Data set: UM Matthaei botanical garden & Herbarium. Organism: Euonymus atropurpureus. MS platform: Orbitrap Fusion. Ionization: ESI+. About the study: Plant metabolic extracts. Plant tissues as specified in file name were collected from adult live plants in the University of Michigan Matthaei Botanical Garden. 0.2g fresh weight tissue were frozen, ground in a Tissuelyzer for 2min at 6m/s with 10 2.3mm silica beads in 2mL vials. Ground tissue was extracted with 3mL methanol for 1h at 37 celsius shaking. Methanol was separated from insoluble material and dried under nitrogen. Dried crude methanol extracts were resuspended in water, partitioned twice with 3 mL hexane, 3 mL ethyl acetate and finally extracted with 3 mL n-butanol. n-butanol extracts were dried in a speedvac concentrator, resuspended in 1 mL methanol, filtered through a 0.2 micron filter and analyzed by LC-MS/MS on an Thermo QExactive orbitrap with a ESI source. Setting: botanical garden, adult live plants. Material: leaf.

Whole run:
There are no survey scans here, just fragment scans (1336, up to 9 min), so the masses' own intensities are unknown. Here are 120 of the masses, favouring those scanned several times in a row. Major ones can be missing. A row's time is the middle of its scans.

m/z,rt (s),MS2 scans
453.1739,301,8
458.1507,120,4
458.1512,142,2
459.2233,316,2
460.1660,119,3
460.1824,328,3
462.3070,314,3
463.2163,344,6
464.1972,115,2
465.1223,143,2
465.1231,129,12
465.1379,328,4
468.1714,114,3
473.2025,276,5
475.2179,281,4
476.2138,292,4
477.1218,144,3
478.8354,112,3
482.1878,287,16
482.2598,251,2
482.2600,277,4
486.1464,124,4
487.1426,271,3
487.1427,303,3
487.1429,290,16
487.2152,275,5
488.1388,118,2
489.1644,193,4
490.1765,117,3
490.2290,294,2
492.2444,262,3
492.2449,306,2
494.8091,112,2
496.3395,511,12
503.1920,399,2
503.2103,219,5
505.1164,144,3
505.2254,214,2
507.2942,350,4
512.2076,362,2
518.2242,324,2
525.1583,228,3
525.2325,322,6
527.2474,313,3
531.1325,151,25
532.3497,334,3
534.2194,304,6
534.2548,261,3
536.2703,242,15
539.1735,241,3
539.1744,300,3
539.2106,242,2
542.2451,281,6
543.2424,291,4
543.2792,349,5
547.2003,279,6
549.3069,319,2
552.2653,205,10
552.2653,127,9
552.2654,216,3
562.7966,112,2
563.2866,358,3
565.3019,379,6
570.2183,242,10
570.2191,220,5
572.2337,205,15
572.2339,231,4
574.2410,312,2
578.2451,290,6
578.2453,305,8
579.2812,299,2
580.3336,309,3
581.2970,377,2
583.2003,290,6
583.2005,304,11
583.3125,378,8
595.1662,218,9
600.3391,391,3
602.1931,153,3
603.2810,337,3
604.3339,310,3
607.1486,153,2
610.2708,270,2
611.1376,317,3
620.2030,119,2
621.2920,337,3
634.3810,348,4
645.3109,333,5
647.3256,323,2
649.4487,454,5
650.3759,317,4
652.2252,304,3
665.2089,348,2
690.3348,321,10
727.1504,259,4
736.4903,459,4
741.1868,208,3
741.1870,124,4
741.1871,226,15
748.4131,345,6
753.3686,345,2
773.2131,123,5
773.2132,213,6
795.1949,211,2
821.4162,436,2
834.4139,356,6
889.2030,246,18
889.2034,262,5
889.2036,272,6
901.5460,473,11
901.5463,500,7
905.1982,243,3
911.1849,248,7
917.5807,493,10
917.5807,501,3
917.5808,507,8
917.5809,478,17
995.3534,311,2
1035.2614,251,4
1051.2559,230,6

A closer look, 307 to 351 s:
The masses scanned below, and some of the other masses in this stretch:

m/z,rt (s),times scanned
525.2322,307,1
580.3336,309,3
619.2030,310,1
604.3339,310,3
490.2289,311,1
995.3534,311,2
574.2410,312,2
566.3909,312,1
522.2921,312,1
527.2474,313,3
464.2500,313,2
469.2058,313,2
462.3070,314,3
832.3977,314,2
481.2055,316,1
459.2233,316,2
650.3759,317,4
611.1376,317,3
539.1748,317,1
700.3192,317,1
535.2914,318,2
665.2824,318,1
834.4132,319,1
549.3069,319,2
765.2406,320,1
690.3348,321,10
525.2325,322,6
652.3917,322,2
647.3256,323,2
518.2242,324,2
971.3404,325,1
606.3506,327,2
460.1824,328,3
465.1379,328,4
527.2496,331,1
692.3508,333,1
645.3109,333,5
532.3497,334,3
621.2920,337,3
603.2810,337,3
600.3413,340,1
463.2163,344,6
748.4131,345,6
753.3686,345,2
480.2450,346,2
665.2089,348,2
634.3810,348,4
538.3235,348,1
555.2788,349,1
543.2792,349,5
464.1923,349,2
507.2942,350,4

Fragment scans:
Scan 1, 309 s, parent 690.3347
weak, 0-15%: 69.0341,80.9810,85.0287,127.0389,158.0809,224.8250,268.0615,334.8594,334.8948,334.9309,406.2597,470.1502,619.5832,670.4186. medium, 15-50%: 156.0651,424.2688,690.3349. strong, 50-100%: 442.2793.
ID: Ion formula probably C32H52NO15+. A better scan would help confirm this.
Annotated peaks: 69.0341 C4H5O+; 85.0287 C4H5O2+; 127.0389 C6H7O3+; 156.0651 C7H10NO3+; 158.0809 C7H12NO3+; 268.0615 C15H10NO4+; 406.2597 C23H36NO5+; 424.2688 C23H38NO6+; 442.2793 C23H40NO7+; 470.1502 C17H28NO14+; 690.3349 C32H52NO15+ (precursor)

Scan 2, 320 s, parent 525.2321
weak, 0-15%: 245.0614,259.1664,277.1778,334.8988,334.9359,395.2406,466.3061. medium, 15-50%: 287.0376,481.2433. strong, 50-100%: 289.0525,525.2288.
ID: C24H38NaO11+; most likely C24H38O11 as [M+Na]+. No structure assigned.
Annotated peaks: 259.1664 C15H24NaO2+; 287.0376 C9H12NaO9+; 289.0525 C9H14NaO9+; 395.2406 C20H36NaO6+; 481.2433 C23H38NaO9+ loss of CO2; 525.2288 C24H38NaO11+ (precursor)

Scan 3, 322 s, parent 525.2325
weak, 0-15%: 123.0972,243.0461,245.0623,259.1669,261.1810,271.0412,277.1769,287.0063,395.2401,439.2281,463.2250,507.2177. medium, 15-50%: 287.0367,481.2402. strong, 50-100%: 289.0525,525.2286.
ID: C24H38NaO11+; most likely C24H38O11 as [M+Na]+. No structure assigned.
Annotated peaks: 245.0623 C8H14NaO7+; 259.1669 C15H24NaO2+; 277.1769 C15H26NaO3+; 287.0367 C9H12NaO9+; 289.0525 C9H14NaO9+; 395.2401 C20H36NaO6+; 481.2402 C23H38NaO9+ loss of CO2; 525.2286 C24H38NaO11+ (precursor)

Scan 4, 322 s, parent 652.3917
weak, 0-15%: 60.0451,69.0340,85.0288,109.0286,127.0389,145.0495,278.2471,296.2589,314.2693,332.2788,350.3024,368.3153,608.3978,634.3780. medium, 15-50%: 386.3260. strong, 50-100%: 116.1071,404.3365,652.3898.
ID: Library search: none. Formula candidates: C31H58NO13+ 0.81. Under C31H58NO13+: peaks explained: 634.3780 C31H56NO12+, 404.3365 C22H46NO5+, 386.3260 C22H44NO4+, 368.3153 C22H42NO3+, 332.2788 C18H38NO4+, 314.2693 C18H36NO3+, 296.2589 C18H34NO2+, 145.0495 C6H9O4+, 127.0389 C6H7O3+, 116.1071 C6H14NO+, 109.0286 C6H5O2+, 85.0288 C4H5O2+, 60.0451 C2H6NO+.

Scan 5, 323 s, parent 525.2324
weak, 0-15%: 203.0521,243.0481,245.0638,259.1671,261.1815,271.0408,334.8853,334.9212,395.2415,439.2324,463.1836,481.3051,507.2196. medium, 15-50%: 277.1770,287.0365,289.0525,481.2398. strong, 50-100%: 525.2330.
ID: C24H38NaO11+; most likely C24H38O11 as [M+Na]+. No structure assigned.
Annotated peaks: 243.0481 C8H12NaO7+; 245.0638 C8H14NaO7+; 259.1671 C15H24NaO2+; 261.1815 C15H26NaO2+; 277.1770 C15H26NaO3+; 287.0365 C9H12NaO9+; 289.0525 C9H14NaO9+; 481.2398 C23H38NaO9+ loss of CO2; 507.2196 C24H36NaO10+ loss of H2O; 525.2330 C24H38NaO11+ (precursor)

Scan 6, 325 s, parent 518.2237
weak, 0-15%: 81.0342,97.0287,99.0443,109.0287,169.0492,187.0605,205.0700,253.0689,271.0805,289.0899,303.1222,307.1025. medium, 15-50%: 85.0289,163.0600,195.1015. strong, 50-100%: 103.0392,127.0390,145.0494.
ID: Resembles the [M+NH4]+ spectrum of 2-(hydroxymethyl)-6-[[3,4,5-trihydroxy-6-(4-prop-2-enylphenoxy)oxan-2-yl]methoxy]oxane-3,4,5-triol (C=CCc1ccc(OC2OC(COC3OC(CO)C(O)C(O)C3O)C(O)C(O)C2O)cc1, m/z 476.2126); the precursor differs by +C2H2O. So [M+NH4]+ of C23H32O12. The scaffold is a hypothesis.
Annotated peaks: 81.0342 C5H5O+; 85.0289 C4H5O2+; 97.0287 C5H5O2+; 99.0443 C5H7O2+; 103.0392 C4H7O3+; 109.0287 C6H5O2+; 127.0390 C6H7O3+; 145.0494 C6H9O4+; 163.0600 C6H11O5+; 169.0492 C8H9O4+; 187.0605 C8H11O5+; 205.0700 C8H13O6+; 271.0805 C12H15O7+

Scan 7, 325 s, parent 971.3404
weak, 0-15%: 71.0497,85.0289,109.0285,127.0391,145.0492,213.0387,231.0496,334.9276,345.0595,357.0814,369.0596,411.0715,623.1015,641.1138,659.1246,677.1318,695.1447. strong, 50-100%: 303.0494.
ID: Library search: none. No confident formula. Low-mass fragments fit 127.0391 C6H7O3+, 109.0285 C6H5O2+, 85.0289 C4H5O2+.

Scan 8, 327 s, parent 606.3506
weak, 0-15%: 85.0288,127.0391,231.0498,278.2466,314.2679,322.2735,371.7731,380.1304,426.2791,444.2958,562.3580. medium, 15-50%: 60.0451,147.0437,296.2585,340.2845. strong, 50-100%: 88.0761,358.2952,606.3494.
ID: Ion formula probably C29H52NO12+. A better scan would help confirm this.
Annotated peaks: 85.0288 C4H5O2+; 127.0391 C6H7O3+; 147.0437 C9H7O2+; 296.2585 C18H34NO2+; 314.2679 C18H36NO3+; 322.2735 C20H36NO2+; 340.2845 C20H38NO3+; 358.2952 C20H40NO4+; 444.2958 C23H42NO7+; 562.3580 C28H52NO10+ loss of CO2; 606.3494 C29H52NO12+ (precursor)

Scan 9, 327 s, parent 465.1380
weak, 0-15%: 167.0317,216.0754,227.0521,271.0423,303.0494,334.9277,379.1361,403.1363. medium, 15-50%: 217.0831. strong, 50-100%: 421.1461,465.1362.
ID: C20H26NaO11+; most likely C20H26O11 as [M+Na]+. No structure assigned.
Annotated peaks: 216.0754 C11H13NaO3+•; 217.0831 C11H14NaO3+; 227.0521 C8H12NaO6+; 271.0423 C9H12NaO8+; 303.0494 C13H12NaO7+; 379.1361 C17H24NaO8+ loss of C3H2O3; 421.1461 C19H26NaO9+ loss of CO2; 465.1362 C20H26NaO11+ (precursor)
Possible structures for C20H26O11 [M+Na]+ (probability): 0.18 CC=Cc1cc(OC)c(OC2OC(COC(=O)CC(=O)O)C(O)C(O)C2O)c(OC)c1 (in silico); 0.82 something else

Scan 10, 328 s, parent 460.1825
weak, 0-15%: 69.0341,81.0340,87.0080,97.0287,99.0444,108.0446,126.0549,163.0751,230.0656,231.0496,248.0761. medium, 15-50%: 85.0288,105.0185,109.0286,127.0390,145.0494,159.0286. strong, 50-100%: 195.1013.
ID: Comes out with scan 9, and together they fit one molecule, C20H26O11, as [M+Na]+ there and [M+NH4]+ here. So this ion is probably C20H30NO11+.
Annotated peaks: 69.0341 C4H5O+; 85.0288 C4H5O2+; 87.0080 C3H3O3+; 97.0287 C5H5O2+; 99.0444 C5H7O2+; 105.0185 C3H5O4+; 109.0286 C6H5O2+; 127.0390 C6H7O3+; 145.0494 C6H9O4+; 159.0286 C6H7O5+; 163.0751 C10H11O2+; 195.1013 C11H15O3+; 231.0496 C9H11O7+; 248.0761 C9H14NO7+
Possible structures for C20H26O11 [M+NH4]+ (probability): 0.11 C=CCc1cc(OC)c(OC2OC(COC(=O)CC(=O)O)C(O)C(O)C2O)c(OC)c1 (in silico); 0.89 something else

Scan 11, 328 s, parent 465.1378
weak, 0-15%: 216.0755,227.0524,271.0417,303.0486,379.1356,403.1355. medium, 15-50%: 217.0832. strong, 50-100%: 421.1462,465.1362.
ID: C20H26NaO11+; most likely C20H26O11 as [M+Na]+. No structure assigned.
Annotated peaks: 217.0832 C11H14NaO3+; 227.0524 C8H12NaO6+; 271.0417 C9H12NaO8+; 379.1356 C17H24NaO8+ loss of C3H2O3; 421.1462 C19H26NaO9+ loss of CO2; 465.1362 C20H26NaO11+ (precursor)
Possible structures for C20H26O11 [M+Na]+ (probability): 0.18 CC=Cc1cc(OC)c(OC2OC(COC(=O)CC(=O)O)C(O)C(O)C2O)c(OC)c1 (in silico); 0.82 something else

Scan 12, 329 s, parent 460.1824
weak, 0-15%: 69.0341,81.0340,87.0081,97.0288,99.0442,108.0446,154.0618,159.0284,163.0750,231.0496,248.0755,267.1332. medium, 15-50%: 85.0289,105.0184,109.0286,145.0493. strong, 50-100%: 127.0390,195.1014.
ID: Elutes with scan 9, and together they fit one molecule, C20H26O11, as [M+Na]+ there and [M+NH4]+ here. So this ion is probably C20H30NO11+.
Annotated peaks: 69.0341 C4H5O+; 81.0340 C5H5O+; 85.0289 C4H5O2+; 87.0081 C3H3O3+; 97.0288 C5H5O2+; 99.0442 C5H7O2+; 105.0184 C3H5O4+; 109.0286 C6H5O2+; 127.0390 C6H7O3+; 145.0493 C6H9O4+; 159.0284 C6H7O5+; 163.0750 C10H11O2+; 195.1014 C11H15O3+; 231.0496 C9H11O7+; 248.0755 C9H14NO7+
Possible structures for C20H26O11 [M+NH4]+ (probability): 0.11 C=CCc1cc(OC)c(OC2OC(COC(=O)CC(=O)O)C(O)C(O)C2O)c(OC)c1 (in silico); 0.89 something else

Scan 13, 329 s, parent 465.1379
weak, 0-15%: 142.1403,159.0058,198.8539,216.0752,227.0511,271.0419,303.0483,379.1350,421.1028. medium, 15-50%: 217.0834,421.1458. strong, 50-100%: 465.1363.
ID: C20H26NaO11+; most likely C20H26O11 as [M+Na]+. No structure assigned.
Annotated peaks: 217.0834 C11H14NaO3+; 271.0419 C9H12NaO8+; 303.0483 C13H12NaO7+; 379.1350 C17H24NaO8+ loss of C3H2O3; 421.1458 C19H26NaO9+ loss of CO2; 465.1363 C20H26NaO11+ (precursor)
Possible structures for C20H26O11 [M+Na]+ (probability): 0.18 CC=Cc1cc(OC)c(OC2OC(COC(=O)CC(=O)O)C(O)C(O)C2O)c(OC)c1 (in silico); 0.82 something else

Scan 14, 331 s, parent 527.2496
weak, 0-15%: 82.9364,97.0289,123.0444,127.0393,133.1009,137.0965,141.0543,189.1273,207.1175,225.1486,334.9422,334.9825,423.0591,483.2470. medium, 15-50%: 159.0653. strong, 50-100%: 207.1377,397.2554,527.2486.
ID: Ion formula probably C26H39O11+. A better scan would help confirm this.
Annotated peaks: 97.0289 C5H5O2+; 123.0444 C7H7O2+; 127.0393 C6H7O3+; 133.1009 C10H13+; 137.0965 C9H13O+; 141.0543 C7H9O3+; 159.0653 C7H11O4+; 189.1273 C13H17O+; 207.1175 C16H15+; 207.1377 C13H19O2+; 225.1486 C13H21O3+; 527.2486 C26H39O11+ (precursor)

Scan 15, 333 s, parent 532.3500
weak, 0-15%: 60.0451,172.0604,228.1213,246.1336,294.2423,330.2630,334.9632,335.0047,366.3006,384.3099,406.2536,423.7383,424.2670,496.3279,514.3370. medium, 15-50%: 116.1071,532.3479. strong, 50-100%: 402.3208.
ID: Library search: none. Formula candidates: C27H50NO9+ 0.66. If right, neutral C27H49NO9, [M+H]+. Under C27H50NO9+: fragments: 514.3370 C27H48NO8+, 496.3279 C27H46NO7+, 402.3208 C22H44NO5+, 384.3099 C22H42NO4+, 330.2630 C18H36NO4+, 246.1336 C11H20NO5+, 116.1071 C6H14NO+, 60.0451 C2H6NO+.

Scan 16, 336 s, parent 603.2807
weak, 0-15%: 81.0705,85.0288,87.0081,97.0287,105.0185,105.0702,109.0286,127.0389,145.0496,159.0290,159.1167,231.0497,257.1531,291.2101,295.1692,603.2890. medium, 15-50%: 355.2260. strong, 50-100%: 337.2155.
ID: Ion formula probably C32H43O11+.
Annotated peaks: 85.0288 C4H5O2+; 97.0287 C5H5O2+; 105.0185 C3H5O4+; 105.0702 C8H9+; 109.0286 C6H5O2+; 127.0389 C6H7O3+; 159.1167 C12H15+; 295.1692 C20H23O2+; 337.2155 C23H29O2+; 355.2260 C23H31O3+

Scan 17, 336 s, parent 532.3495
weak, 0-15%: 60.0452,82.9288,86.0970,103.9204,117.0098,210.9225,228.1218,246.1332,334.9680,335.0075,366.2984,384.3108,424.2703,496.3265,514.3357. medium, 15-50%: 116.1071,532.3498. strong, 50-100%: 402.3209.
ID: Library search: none. No confident formula. Low-mass fragments fit 116.1071 C6H14NO+, 60.0452 C2H6NO+.

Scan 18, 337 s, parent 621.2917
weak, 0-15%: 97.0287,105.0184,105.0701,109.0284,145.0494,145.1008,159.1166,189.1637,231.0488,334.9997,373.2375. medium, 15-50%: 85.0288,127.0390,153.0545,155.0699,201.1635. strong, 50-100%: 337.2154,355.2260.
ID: C32H45O12+; most likely C32H44O12 as [M+H]+. No structure assigned. Likely class: Steroids and steroid derivatives.
Annotated peaks: 85.0288 C4H5O2+; 97.0287 C5H5O2+; 105.0184 C3H5O4+; 105.0701 C8H9+; 109.0284 C6H5O2+; 127.0390 C6H7O3+; 145.0494 C6H9O4+; 145.1008 C11H13+; 153.0545 C8H9O3+; 155.0699 C8H11O3+; 159.1166 C12H15+; 189.1637 C14H21+; 201.1635 C15H21+; 337.2154 C23H29O2+; 355.2260 C23H31O3+; 373.2375 C23H33O4+

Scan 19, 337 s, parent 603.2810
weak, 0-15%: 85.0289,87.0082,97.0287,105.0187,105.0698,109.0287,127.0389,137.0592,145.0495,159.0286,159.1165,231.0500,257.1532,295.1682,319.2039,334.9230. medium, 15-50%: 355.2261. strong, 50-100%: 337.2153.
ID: Ion formula probably C32H43O11+.
Annotated peaks: 85.0289 C4H5O2+; 97.0287 C5H5O2+; 105.0187 C3H5O4+; 105.0698 C8H9+; 109.0287 C6H5O2+; 127.0389 C6H7O3+; 145.0495 C6H9O4+; 159.1165 C12H15+; 295.1682 C20H23O2+; 337.2153 C23H29O2+; 355.2261 C23H31O3+

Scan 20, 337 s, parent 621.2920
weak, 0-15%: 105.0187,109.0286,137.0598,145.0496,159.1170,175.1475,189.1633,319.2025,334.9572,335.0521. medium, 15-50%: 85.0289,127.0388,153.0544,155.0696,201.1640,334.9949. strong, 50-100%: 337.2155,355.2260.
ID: C32H45O12+; most likely C32H44O12 as [M+H]+. No structure assigned. Likely class: Steroids and steroid derivatives.
Annotated peaks: 85.0289 C4H5O2+; 105.0187 C3H5O4+; 109.0286 C6H5O2+; 127.0388 C6H7O3+; 137.0598 C8H9O2+; 145.0496 C6H9O4+; 153.0544 C8H9O3+; 155.0696 C8H11O3+; 159.1170 C12H15+; 175.1475 C13H19+; 189.1633 C14H21+; 201.1640 C15H21+; 337.2155 C23H29O2+; 355.2260 C23H31O3+

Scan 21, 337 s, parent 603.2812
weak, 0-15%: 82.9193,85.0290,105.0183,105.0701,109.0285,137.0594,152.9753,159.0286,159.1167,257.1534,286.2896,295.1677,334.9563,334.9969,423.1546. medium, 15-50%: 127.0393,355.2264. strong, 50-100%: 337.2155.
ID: Ion formula probably C32H43O11+.
Annotated peaks: 85.0290 C4H5O2+; 105.0183 C3H5O4+; 105.0701 C8H9+; 109.0285 C6H5O2+; 127.0393 C6H7O3+; 137.0594 C8H9O2+; 159.0286 C6H7O5+; 159.1167 C12H15+; 257.1534 C17H21O2+; 337.2155 C23H29O2+; 355.2264 C23H31O3+

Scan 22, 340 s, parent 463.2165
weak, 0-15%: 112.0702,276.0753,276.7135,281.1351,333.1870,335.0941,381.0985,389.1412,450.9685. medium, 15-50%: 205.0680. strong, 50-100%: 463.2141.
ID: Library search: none. Formula candidates: C25H35O6S+ 0.09.

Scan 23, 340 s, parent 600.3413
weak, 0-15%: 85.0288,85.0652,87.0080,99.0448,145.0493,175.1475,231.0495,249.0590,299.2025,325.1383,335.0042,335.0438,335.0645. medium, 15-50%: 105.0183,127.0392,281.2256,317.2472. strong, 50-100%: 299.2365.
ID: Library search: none. No confident formula. Low-mass fragments fit 127.0392 C6H7O3+, 105.0183 C3H5O4+, 85.0652 C5H9O+, 85.0288 C4H5O2+.

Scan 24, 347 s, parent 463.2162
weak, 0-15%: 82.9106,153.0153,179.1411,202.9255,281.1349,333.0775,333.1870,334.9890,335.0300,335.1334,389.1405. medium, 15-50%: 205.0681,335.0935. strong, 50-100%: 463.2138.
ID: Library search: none. Formula candidates: C19H36NaO11+ 0.26.

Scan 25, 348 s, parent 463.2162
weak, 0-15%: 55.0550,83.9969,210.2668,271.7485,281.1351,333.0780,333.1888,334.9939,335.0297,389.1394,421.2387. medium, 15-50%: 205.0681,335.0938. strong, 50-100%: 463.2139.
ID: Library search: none. Formula candidates: C19H36NaO11+ 0.09.

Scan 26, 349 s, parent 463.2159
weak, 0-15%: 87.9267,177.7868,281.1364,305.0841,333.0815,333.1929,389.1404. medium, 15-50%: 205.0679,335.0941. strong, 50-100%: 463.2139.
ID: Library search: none. Formula candidates: C19H36NaO11+ 0.10.

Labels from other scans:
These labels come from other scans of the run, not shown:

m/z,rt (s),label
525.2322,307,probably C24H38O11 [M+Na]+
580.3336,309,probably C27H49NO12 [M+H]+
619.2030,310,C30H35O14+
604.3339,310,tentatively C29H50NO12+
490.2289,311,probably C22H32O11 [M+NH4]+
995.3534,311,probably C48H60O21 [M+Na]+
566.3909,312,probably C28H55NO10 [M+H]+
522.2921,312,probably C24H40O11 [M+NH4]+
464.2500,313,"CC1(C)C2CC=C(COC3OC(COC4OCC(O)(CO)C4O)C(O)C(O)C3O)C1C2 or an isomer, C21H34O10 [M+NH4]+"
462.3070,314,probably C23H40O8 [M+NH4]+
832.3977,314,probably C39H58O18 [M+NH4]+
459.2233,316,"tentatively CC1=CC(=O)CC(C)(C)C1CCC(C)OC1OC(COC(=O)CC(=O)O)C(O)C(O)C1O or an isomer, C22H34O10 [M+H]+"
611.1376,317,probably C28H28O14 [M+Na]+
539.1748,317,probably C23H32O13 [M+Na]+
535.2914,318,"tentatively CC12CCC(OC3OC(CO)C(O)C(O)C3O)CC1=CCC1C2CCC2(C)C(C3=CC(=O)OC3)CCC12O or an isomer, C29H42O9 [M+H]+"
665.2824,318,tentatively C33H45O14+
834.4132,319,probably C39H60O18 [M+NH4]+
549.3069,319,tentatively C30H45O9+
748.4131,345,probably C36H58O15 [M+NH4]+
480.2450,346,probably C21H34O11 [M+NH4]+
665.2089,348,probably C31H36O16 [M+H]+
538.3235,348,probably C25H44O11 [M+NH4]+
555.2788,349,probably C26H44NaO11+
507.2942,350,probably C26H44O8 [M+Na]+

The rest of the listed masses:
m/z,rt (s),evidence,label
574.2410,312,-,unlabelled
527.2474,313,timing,probably [M+Na]+ of the molecule that gives 522.2921 (C24H40O11)
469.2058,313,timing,probably [M+Na]+ of the molecule that gives 464.2500 (C21H34O10)
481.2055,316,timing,probably [M+Na]+ of the molecule that gives 459.2233 (C22H34O10)
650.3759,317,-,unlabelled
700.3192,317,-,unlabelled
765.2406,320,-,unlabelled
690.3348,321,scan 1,tentatively C32H52NO15+
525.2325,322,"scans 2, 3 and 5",probably C24H38O11 [M+Na]+
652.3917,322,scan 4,unlabelled
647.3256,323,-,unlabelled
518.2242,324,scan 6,probably C23H32O12 [M+NH4]+
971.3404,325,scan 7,unlabelled
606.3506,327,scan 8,tentatively C29H52NO12+
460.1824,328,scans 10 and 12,probably C20H26O11 [M+NH4]+
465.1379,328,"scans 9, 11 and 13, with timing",probably [M+Na]+ of the molecule that gives 460.1824 (C20H26O11)
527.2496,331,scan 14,tentatively C26H39O11+
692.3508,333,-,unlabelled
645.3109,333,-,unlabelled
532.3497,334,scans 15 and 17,unlabelled
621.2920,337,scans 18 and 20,probably C32H44O12 [M+H]+
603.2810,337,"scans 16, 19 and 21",tentatively C32H43O11+
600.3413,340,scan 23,unlabelled
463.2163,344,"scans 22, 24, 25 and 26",unlabelled
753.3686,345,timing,probably [M+Na]+ of the molecule that gives 748.4131 (C36H58O15)
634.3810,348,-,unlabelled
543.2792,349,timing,probably [M+Na]+ of the molecule that gives 538.3235 (C25H44O11)
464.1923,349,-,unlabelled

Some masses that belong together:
- At 312 s, 2 masses probably come from one molecule, C24H40O11: 522.2921 [M+NH4]+ and 527.2474 [M+Na]+.
- At 313 s, 2 masses probably come from one molecule, CC1(C)C2CC=C(COC3OC(COC4OCC(O)(CO)C4O)C(O)C(O)C3O)C1C2 or an isomer (C21H34O10): 464.2500 [M+NH4]+ and 469.2058 [M+Na]+.
- At 316 s, 2 masses probably come from one molecule, tentatively CC1=CC(=O)CC(C)(C)C1CCC(C)OC1OC(COC(=O)CC(=O)O)C(O)C(O)C1O or an isomer (C22H34O10): 459.2233 [M+H]+ and 481.2055 [M+Na]+.
- At 328 s, 2 masses probably come from one molecule, C20H26O11: 460.1824 [M+NH4]+ and 465.1379 [M+Na]+.
- At 345 s, 2 masses probably come from one molecule, C36H58O15: 748.4131 [M+NH4]+ and 753.3686 [M+Na]+.
- At 348 s, 2 masses probably come from one molecule, C25H44O11: 538.3235 [M+NH4]+ and 543.2792 [M+Na]+.